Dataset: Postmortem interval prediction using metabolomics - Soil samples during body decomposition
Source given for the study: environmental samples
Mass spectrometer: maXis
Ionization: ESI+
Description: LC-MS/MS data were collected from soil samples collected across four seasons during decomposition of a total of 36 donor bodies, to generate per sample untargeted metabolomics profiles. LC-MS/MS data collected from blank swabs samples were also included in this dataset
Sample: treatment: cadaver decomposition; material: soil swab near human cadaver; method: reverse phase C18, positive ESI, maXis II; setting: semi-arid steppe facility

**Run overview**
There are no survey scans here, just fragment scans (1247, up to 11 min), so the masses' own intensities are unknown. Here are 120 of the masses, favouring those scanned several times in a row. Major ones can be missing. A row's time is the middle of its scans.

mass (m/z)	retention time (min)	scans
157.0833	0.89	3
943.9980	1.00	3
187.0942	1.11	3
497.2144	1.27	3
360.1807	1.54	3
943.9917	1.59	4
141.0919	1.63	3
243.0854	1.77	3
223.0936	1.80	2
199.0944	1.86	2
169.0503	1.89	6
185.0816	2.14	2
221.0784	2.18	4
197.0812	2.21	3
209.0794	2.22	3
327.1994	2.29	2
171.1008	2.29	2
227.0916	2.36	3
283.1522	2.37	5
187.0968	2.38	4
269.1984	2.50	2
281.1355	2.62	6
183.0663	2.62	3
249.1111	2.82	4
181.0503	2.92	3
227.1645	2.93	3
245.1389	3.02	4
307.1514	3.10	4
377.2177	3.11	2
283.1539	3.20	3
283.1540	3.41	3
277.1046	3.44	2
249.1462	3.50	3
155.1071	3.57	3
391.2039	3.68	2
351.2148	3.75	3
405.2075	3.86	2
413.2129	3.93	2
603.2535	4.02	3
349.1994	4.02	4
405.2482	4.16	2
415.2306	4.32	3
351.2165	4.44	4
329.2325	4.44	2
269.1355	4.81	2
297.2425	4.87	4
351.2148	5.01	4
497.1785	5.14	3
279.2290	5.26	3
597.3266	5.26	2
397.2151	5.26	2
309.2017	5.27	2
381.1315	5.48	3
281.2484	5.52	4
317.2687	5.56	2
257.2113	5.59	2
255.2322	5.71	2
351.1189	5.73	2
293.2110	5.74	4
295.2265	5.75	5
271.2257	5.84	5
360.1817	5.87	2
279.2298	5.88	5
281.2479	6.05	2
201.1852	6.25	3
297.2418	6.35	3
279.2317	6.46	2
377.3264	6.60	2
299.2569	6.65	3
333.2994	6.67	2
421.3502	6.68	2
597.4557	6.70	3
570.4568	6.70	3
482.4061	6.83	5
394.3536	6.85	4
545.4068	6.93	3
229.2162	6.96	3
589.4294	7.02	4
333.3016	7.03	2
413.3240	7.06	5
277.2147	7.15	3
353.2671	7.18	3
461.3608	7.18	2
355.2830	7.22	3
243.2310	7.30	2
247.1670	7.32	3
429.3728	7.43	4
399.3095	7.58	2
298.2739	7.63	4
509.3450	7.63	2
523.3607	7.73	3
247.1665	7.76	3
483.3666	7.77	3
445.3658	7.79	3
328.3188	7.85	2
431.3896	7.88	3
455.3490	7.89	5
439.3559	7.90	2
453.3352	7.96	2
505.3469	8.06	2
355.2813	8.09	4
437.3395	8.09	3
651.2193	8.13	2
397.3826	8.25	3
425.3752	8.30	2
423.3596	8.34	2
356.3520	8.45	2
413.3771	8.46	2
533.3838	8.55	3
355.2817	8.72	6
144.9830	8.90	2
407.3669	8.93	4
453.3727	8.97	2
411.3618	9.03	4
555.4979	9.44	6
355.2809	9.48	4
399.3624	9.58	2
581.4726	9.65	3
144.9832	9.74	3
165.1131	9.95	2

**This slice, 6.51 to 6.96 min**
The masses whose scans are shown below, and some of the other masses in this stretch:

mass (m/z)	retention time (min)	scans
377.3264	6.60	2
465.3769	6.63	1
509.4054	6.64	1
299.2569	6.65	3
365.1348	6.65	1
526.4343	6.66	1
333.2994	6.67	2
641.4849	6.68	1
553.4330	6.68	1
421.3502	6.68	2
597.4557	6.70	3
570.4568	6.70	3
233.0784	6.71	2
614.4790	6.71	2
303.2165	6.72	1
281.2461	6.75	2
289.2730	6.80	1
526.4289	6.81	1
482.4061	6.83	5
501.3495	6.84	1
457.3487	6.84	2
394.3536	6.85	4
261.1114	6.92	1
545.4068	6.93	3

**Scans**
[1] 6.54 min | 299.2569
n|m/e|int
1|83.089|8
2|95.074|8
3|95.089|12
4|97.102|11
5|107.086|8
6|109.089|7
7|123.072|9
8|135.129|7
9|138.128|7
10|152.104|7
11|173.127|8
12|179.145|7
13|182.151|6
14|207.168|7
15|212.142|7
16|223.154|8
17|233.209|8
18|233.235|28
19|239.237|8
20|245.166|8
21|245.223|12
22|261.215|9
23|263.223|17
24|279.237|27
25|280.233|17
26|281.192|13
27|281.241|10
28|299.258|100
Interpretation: Ion formula probably C18H35O3+.

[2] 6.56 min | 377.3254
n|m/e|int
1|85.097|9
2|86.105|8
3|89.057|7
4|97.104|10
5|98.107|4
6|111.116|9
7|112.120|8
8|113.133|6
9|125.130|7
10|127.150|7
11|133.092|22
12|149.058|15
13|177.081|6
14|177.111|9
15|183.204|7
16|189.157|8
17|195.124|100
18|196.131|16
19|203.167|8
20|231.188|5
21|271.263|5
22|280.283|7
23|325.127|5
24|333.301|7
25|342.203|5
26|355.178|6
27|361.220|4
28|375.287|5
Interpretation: By mass alone: 127.150 C9H19+, 113.133 C8H17+, 111.116 C8H15+. Ranked ion formulas (unconfirmed): C21H45O5+, score 0.26. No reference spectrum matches.

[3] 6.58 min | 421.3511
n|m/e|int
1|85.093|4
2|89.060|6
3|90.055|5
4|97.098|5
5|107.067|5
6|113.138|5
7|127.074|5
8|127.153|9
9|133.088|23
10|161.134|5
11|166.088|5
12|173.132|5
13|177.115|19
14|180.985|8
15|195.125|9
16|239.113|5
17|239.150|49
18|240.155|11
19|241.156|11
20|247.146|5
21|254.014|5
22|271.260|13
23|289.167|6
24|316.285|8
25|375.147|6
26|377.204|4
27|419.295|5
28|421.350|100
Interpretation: The ion is C23H49O6+. This scan alone may not settle the call.

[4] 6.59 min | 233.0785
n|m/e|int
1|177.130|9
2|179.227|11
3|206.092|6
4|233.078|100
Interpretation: Ion formula probably C11H14NaO4+. This ion alone may not settle the call.

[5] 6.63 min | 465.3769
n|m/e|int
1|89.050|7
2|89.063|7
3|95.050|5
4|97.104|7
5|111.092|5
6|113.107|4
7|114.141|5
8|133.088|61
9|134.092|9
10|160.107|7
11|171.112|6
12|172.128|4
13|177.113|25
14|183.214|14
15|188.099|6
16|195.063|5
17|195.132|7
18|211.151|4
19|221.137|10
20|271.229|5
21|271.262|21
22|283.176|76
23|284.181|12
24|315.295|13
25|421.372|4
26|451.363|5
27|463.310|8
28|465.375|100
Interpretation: C25H53O7+; most likely C25H52O7 as [M+H]+. No structure assigned.
Possible structures for C25H52O7 [M+H]+ (probability): CCCCCCCCCCCCCOCCOCCOCCOCCOCCOCCO 0.37; CCCCCCCC(CCCCC)OCCOCCOCCOCCOCCOCCO 0.07; CC(C)CCCCCCCCCCOCCOCCOCCOCCOCCOCCO 0.06; CCCCCCC(CCCCC)COCCOCCOCCOCCOCCOCCO 0.06; something else 0.44
Assigned peaks: m/z 465.375 C25H53O7+ precursor; m/z 451.363 C24H51O7+ (loss of CH2); m/z 283.176 C12H27O7+; m/z 271.262 C17H35O2+; m/z 95.050 C6H7O+

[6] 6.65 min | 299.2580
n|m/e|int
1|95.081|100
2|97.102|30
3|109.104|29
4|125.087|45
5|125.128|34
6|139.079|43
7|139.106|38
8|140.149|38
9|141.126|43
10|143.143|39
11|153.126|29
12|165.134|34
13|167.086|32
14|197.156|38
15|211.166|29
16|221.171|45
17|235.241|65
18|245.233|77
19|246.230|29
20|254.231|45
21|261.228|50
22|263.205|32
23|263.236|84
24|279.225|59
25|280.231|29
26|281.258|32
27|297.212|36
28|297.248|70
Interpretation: Precursor loses 2 H2O to 263.236, CH2O2 + H2O to 235.241. By mass alone: 97.102 C7H13+. No formula scored well. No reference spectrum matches.

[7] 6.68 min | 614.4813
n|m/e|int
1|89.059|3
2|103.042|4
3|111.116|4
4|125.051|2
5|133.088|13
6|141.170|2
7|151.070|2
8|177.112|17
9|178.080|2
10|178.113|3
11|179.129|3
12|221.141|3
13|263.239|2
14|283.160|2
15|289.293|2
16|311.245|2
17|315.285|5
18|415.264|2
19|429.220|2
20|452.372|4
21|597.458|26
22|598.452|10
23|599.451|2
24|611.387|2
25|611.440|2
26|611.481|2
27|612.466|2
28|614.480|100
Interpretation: Ion formula probably C31H68NO10+. This scan alone may not settle the call.
Assigned peaks: m/z 614.480 C31H68NO10+ precursor; m/z 598.452 C30H64NO10+ (loss of CH4); m/z 597.458 C31H65O10+ (loss of NH3); m/z 263.239 C18H31O+; m/z 179.129 C8H19O4+; m/z 177.112 C8H17O4+; m/z 111.116 C8H15+; m/z 89.059 C4H9O2+

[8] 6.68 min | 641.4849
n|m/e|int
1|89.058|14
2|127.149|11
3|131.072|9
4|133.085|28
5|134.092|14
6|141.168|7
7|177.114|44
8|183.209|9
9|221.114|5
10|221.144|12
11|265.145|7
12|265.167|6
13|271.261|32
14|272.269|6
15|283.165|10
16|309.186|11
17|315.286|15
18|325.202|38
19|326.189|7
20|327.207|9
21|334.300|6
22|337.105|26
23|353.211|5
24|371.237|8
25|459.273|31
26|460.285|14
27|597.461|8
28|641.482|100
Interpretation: Ion formula probably C33H69O11+.
Possible structures for C33H68O11 [M+H]+ (probability): C13-Alcohol-10-ethoxylate, CCCCCCCCCCCCCOCCOCCOCCOCCOCCOCCOCCOCCOCCOCCO 0.18; something else 0.82
Assigned peaks: m/z 641.482 C33H69O11+ precursor; m/z 597.461 C31H65O10+ (loss of C2H4O); m/z 325.202 C18H29O5+; m/z 315.286 C19H39O3+; m/z 309.186 C21H25O2+; m/z 271.261 C17H35O2+; m/z 265.167 C12H25O6+; m/z 265.145 C15H21O4+; m/z 183.209 C13H27+; m/z 177.114 C8H17O4+; m/z 133.085 C6H13O3+; m/z 131.072 C6H11O3+; m/z 127.149 C9H19+; m/z 89.058 C4H9O2+

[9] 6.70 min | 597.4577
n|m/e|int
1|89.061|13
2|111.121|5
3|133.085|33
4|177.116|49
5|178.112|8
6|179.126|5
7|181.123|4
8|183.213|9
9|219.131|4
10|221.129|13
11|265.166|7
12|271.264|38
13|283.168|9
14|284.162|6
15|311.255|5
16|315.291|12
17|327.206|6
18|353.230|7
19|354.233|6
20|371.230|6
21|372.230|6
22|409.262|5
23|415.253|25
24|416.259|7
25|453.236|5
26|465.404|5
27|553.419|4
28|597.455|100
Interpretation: Ion formula probably C31H65O10+.
Possible structures for C31H64O10 [M+H]+ (probability): CCCCCCCCCCCCCOCCOCCOCCOCCOCCOCCOCCOCCOCCO 0.13; CCCCCCCC(CCCCC)OCCOCCOCCOCCOCCOCCOCCOCCOCCO 0.07; CC(C)CCCCCCCCCCOCCOCCOCCOCCOCCOCCOCCOCCOCCO 0.04; CCCCCCCCCCC(C)COCCOCCOCCOCCOCCOCCOCCOCCOCCO 0.04; something else 0.72
Assigned peaks: m/z 597.455 C31H65O10+ precursor; m/z 415.253 C18H39O10+; m/z 371.230 C16H35O9+; m/z 315.291 C19H39O3+; m/z 311.255 C19H35O3+; m/z 283.168 C19H23O2+; m/z 271.264 C17H35O2+; m/z 265.166 C12H25O6+; m/z 183.213 C13H27+; m/z 181.123 C11H17O2+; m/z 179.126 C8H19O4+; m/z 133.085 C6H13O3+; m/z 89.061 C4H9O2+

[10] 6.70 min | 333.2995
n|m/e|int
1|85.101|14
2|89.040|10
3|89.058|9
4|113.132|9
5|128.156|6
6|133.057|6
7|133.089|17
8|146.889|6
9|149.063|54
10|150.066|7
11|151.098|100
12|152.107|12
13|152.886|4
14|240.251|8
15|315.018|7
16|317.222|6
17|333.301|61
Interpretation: C19H41O4+; most likely C19H40O4 as [M+H]+. No structure assigned. This scan alone may not settle the call.
Possible structures for C19H40O4 [M+H]+ (probability): 2-[2-(2-tridecoxyethoxy)ethoxy]ethanol, CCCCCCCCCCCCCOCCOCCOCCO 0.28; 1-[2-[2-(2-hexoxyethoxy)ethoxy]ethoxy]heptane, CCCCCCCOCCOCCOCCOCCCCCC 0.03; something else 0.69
Assigned peaks: m/z 333.301 C19H41O4+ precursor; m/z 151.098 C6H15O4+; m/z 113.132 C8H17+; m/z 85.101 C6H13+

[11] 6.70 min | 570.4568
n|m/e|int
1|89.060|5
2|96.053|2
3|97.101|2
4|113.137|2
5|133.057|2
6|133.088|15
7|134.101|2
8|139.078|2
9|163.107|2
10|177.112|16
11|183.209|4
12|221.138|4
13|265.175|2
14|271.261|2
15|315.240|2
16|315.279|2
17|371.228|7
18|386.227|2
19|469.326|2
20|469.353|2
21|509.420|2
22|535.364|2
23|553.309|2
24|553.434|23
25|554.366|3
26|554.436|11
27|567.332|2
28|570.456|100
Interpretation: Ion formula probably C29H64NO9+. This ion alone may not settle the call.
Assigned peaks: m/z 570.456 C29H64NO9+ precursor; m/z 553.434 C29H61O9+ (loss of NH3); m/z 371.228 C16H35O9+; m/z 271.261 C17H35O2+; m/z 221.138 C10H21O5+; m/z 183.209 C13H27+; m/z 177.112 C8H17O4+; m/z 133.088 C6H13O3+; m/z 97.101 C7H13+; m/z 89.060 C4H9O2+

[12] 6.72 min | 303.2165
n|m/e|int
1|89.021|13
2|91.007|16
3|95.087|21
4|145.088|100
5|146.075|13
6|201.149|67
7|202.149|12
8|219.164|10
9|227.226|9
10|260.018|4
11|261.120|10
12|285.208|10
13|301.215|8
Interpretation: The ion is C16H31O5+. This scan alone may not settle the call. Much of the strong signal is not assigned to this ion.

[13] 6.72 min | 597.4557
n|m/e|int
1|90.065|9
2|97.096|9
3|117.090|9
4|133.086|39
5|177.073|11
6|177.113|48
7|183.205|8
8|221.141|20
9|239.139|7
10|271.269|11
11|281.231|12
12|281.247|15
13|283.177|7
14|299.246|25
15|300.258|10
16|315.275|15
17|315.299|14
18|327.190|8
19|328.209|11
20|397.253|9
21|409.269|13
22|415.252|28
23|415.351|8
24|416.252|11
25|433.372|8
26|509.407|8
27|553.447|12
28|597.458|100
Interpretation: Ion formula probably C31H65O10+. This scan alone may not settle the call.

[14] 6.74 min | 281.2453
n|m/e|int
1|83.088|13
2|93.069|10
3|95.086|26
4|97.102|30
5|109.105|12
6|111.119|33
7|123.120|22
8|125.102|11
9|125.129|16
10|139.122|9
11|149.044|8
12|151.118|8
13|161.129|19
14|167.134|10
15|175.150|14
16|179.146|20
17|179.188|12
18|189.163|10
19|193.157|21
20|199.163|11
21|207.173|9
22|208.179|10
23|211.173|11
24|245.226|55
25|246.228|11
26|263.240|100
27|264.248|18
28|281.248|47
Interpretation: The ion is C18H33O2+.
Assigned peaks: m/z 281.248 C18H33O2+ precursor; m/z 263.240 C18H31O+ (loss of H2O); m/z 245.226 C18H29+ (loss of 2 H2O); m/z 207.173 C14H23O+ (loss of C4H10O); m/z 193.157 C13H21O+ (loss of C5H12O); m/z 97.102 C7H13+; m/z 95.086 C7H11+; m/z 93.069 C7H9+

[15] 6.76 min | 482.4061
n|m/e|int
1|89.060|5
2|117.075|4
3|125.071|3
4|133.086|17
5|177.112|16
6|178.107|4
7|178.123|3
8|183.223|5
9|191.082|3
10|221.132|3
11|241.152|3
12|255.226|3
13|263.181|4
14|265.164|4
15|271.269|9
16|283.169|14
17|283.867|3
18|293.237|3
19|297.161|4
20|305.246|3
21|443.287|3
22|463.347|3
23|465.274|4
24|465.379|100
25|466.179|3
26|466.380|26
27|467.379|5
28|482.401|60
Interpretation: C25H56NO7+; most likely C25H52O7 as [M+NH4]+. No structure assigned. This scan alone may not settle the call.
Possible structures for C25H52O7 [M+NH4]+ (probability): CCCCCCCCCCCCCOCCOCCOCCOCCOCCOCCO 0.27; CC(C)CCCCCCCCCCOCCOCCOCCOCCOCCOCCO 0.12; something else 0.61
Assigned peaks: m/z 482.401 C25H56NO7+ precursor; m/z 465.379 C25H53O7+ (loss of NH3)

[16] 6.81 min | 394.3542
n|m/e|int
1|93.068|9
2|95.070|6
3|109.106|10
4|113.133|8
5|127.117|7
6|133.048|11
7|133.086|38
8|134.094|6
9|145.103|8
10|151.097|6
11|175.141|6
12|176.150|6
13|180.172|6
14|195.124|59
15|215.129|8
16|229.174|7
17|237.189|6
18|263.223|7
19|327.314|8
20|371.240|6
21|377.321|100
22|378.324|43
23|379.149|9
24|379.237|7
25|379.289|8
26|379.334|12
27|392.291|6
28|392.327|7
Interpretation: The ion is C21H48NO5+. Likely class: Organooxygen compounds. This scan alone may not settle the call.
Assigned peaks: m/z 263.223 C14H31O4+; m/z 195.124 C8H19O5+; m/z 151.097 C6H15O4+; m/z 145.103 C11H13+; m/z 133.048 C5H9O4+; m/z 113.133 C8H17+; m/z 93.068 C7H9+

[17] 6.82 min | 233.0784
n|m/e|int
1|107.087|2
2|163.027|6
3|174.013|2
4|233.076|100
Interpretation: The ion is C11H14NaO4+. This ion alone may not settle the call.

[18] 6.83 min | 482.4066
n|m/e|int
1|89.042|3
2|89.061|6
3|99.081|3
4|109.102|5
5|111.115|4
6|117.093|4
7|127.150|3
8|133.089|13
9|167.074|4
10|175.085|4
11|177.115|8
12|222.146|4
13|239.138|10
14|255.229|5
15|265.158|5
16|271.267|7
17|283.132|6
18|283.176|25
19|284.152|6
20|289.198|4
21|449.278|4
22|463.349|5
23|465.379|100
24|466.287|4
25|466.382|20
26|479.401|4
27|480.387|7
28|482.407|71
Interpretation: C25H56NO7+; most likely C25H52O7 as [M+NH4]+. No structure assigned. This scan alone may not settle the call.
Possible structures for C25H52O7 [M+NH4]+ (probability): CCCCCCCCCCCCCOCCOCCOCCOCCOCCOCCO 0.27; CC(C)CCCCCCCCCCOCCOCCOCCOCCOCCOCCO 0.12; something else 0.61
Assigned peaks: m/z 482.407 C25H56NO7+ precursor; m/z 465.379 C25H53O7+ (loss of NH3); m/z 283.176 C12H27O7+; m/z 255.229 C16H31O2+; m/z 109.102 C8H13+

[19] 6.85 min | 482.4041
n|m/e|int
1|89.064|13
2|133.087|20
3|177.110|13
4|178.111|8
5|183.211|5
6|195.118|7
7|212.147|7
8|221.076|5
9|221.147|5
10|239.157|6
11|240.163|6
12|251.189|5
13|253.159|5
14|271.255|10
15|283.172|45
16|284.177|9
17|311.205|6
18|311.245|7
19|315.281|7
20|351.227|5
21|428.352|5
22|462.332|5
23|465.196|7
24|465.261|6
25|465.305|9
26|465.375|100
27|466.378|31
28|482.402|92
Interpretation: C25H56NO7+; most likely C25H52O7 as [M+NH4]+. No structure assigned. Likely class: Organooxygen compounds. This scan alone may not settle the call.
Possible structures for C25H52O7 [M+NH4]+ (probability): CCCCCCCCCCCCCOCCOCCOCCOCCOCCOCCO 0.27; CC(C)CCCCCCCCCCOCCOCCOCCOCCOCCOCCO 0.12; something else 0.61
Assigned peaks: m/z 482.402 C25H56NO7+ precursor; m/z 465.375 C25H53O7+ (loss of NH3); m/z 311.205 C14H31O7+; m/z 283.172 C12H27O7+; m/z 183.211 C13H27+

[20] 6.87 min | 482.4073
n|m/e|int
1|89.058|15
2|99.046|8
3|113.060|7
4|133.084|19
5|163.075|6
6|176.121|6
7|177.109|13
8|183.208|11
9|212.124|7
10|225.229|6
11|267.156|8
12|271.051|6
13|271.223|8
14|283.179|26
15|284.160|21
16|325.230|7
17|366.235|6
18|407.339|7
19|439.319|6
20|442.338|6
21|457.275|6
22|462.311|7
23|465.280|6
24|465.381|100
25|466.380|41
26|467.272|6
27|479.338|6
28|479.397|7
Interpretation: C25H56NO7+; most likely C25H52O7 as [M+NH4]+. No structure assigned. This scan alone may not settle the call.
Possible structures for C25H52O7 [M+NH4]+ (probability): CCCCCCCCCCCCCOCCOCCOCCOCCOCCOCCO 0.27; CC(C)CCCCCCCCCCOCCOCCOCCOCCOCCOCCO 0.12; something else 0.61
Assigned peaks: m/z 465.381 C25H53O7+ (loss of NH3); m/z 163.075 C10H11O2+; m/z 113.060 C6H9O2+

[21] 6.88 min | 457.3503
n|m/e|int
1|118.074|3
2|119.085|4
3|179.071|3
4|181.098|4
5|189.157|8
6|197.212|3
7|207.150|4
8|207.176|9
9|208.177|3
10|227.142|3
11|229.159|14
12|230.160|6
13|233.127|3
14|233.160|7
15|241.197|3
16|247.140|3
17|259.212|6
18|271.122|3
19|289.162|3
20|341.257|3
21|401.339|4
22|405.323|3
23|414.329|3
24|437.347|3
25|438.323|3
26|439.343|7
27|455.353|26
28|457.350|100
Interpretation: Precursor loses H2O to 439.343, HF to 437.347. No formula scored well. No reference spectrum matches.

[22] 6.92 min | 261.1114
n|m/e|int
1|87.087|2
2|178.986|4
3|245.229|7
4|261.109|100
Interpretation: The ion is C13H18NaO4+. This ion alone may not settle the call.

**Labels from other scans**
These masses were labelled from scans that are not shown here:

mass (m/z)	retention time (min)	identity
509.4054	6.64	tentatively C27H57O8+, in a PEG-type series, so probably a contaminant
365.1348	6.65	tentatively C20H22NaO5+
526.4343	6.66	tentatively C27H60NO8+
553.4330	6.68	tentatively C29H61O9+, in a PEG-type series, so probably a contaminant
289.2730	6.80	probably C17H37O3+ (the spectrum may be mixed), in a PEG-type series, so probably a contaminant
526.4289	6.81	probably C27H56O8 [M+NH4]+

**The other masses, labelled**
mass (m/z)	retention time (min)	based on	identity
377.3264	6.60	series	likely a PEG-type polymer or detergent, in a series with steps of C2H4O
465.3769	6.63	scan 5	probably C25H52O7 [M+H]+, in a PEG-type series, so probably a contaminant
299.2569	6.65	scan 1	tentatively C18H35O3+
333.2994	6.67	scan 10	probably C19H40O4 [M+H]+, in a PEG-type series, so probably a contaminant
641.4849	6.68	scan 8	tentatively C33H69O11+, in a PEG-type series, so probably a contaminant
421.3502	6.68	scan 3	probably C23H49O6+, in a PEG-type series, so probably a contaminant
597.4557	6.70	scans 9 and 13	tentatively C31H65O10+, in a PEG-type series, so probably a contaminant
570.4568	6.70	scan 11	tentatively C29H64NO9+
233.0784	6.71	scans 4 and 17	tentatively C11H14NaO4+
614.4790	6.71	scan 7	tentatively C31H68NO10+
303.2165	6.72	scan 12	probably C16H31O5+ (the spectrum may be mixed)
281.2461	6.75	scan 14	C18H33O2+
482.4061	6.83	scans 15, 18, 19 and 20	probably C25H52O7 [M+NH4]+
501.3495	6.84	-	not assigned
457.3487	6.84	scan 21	not assigned
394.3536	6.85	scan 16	probably C21H48NO5+
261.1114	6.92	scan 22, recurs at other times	probably C13H18NaO4+ (perhaps background, or a peak's tail)
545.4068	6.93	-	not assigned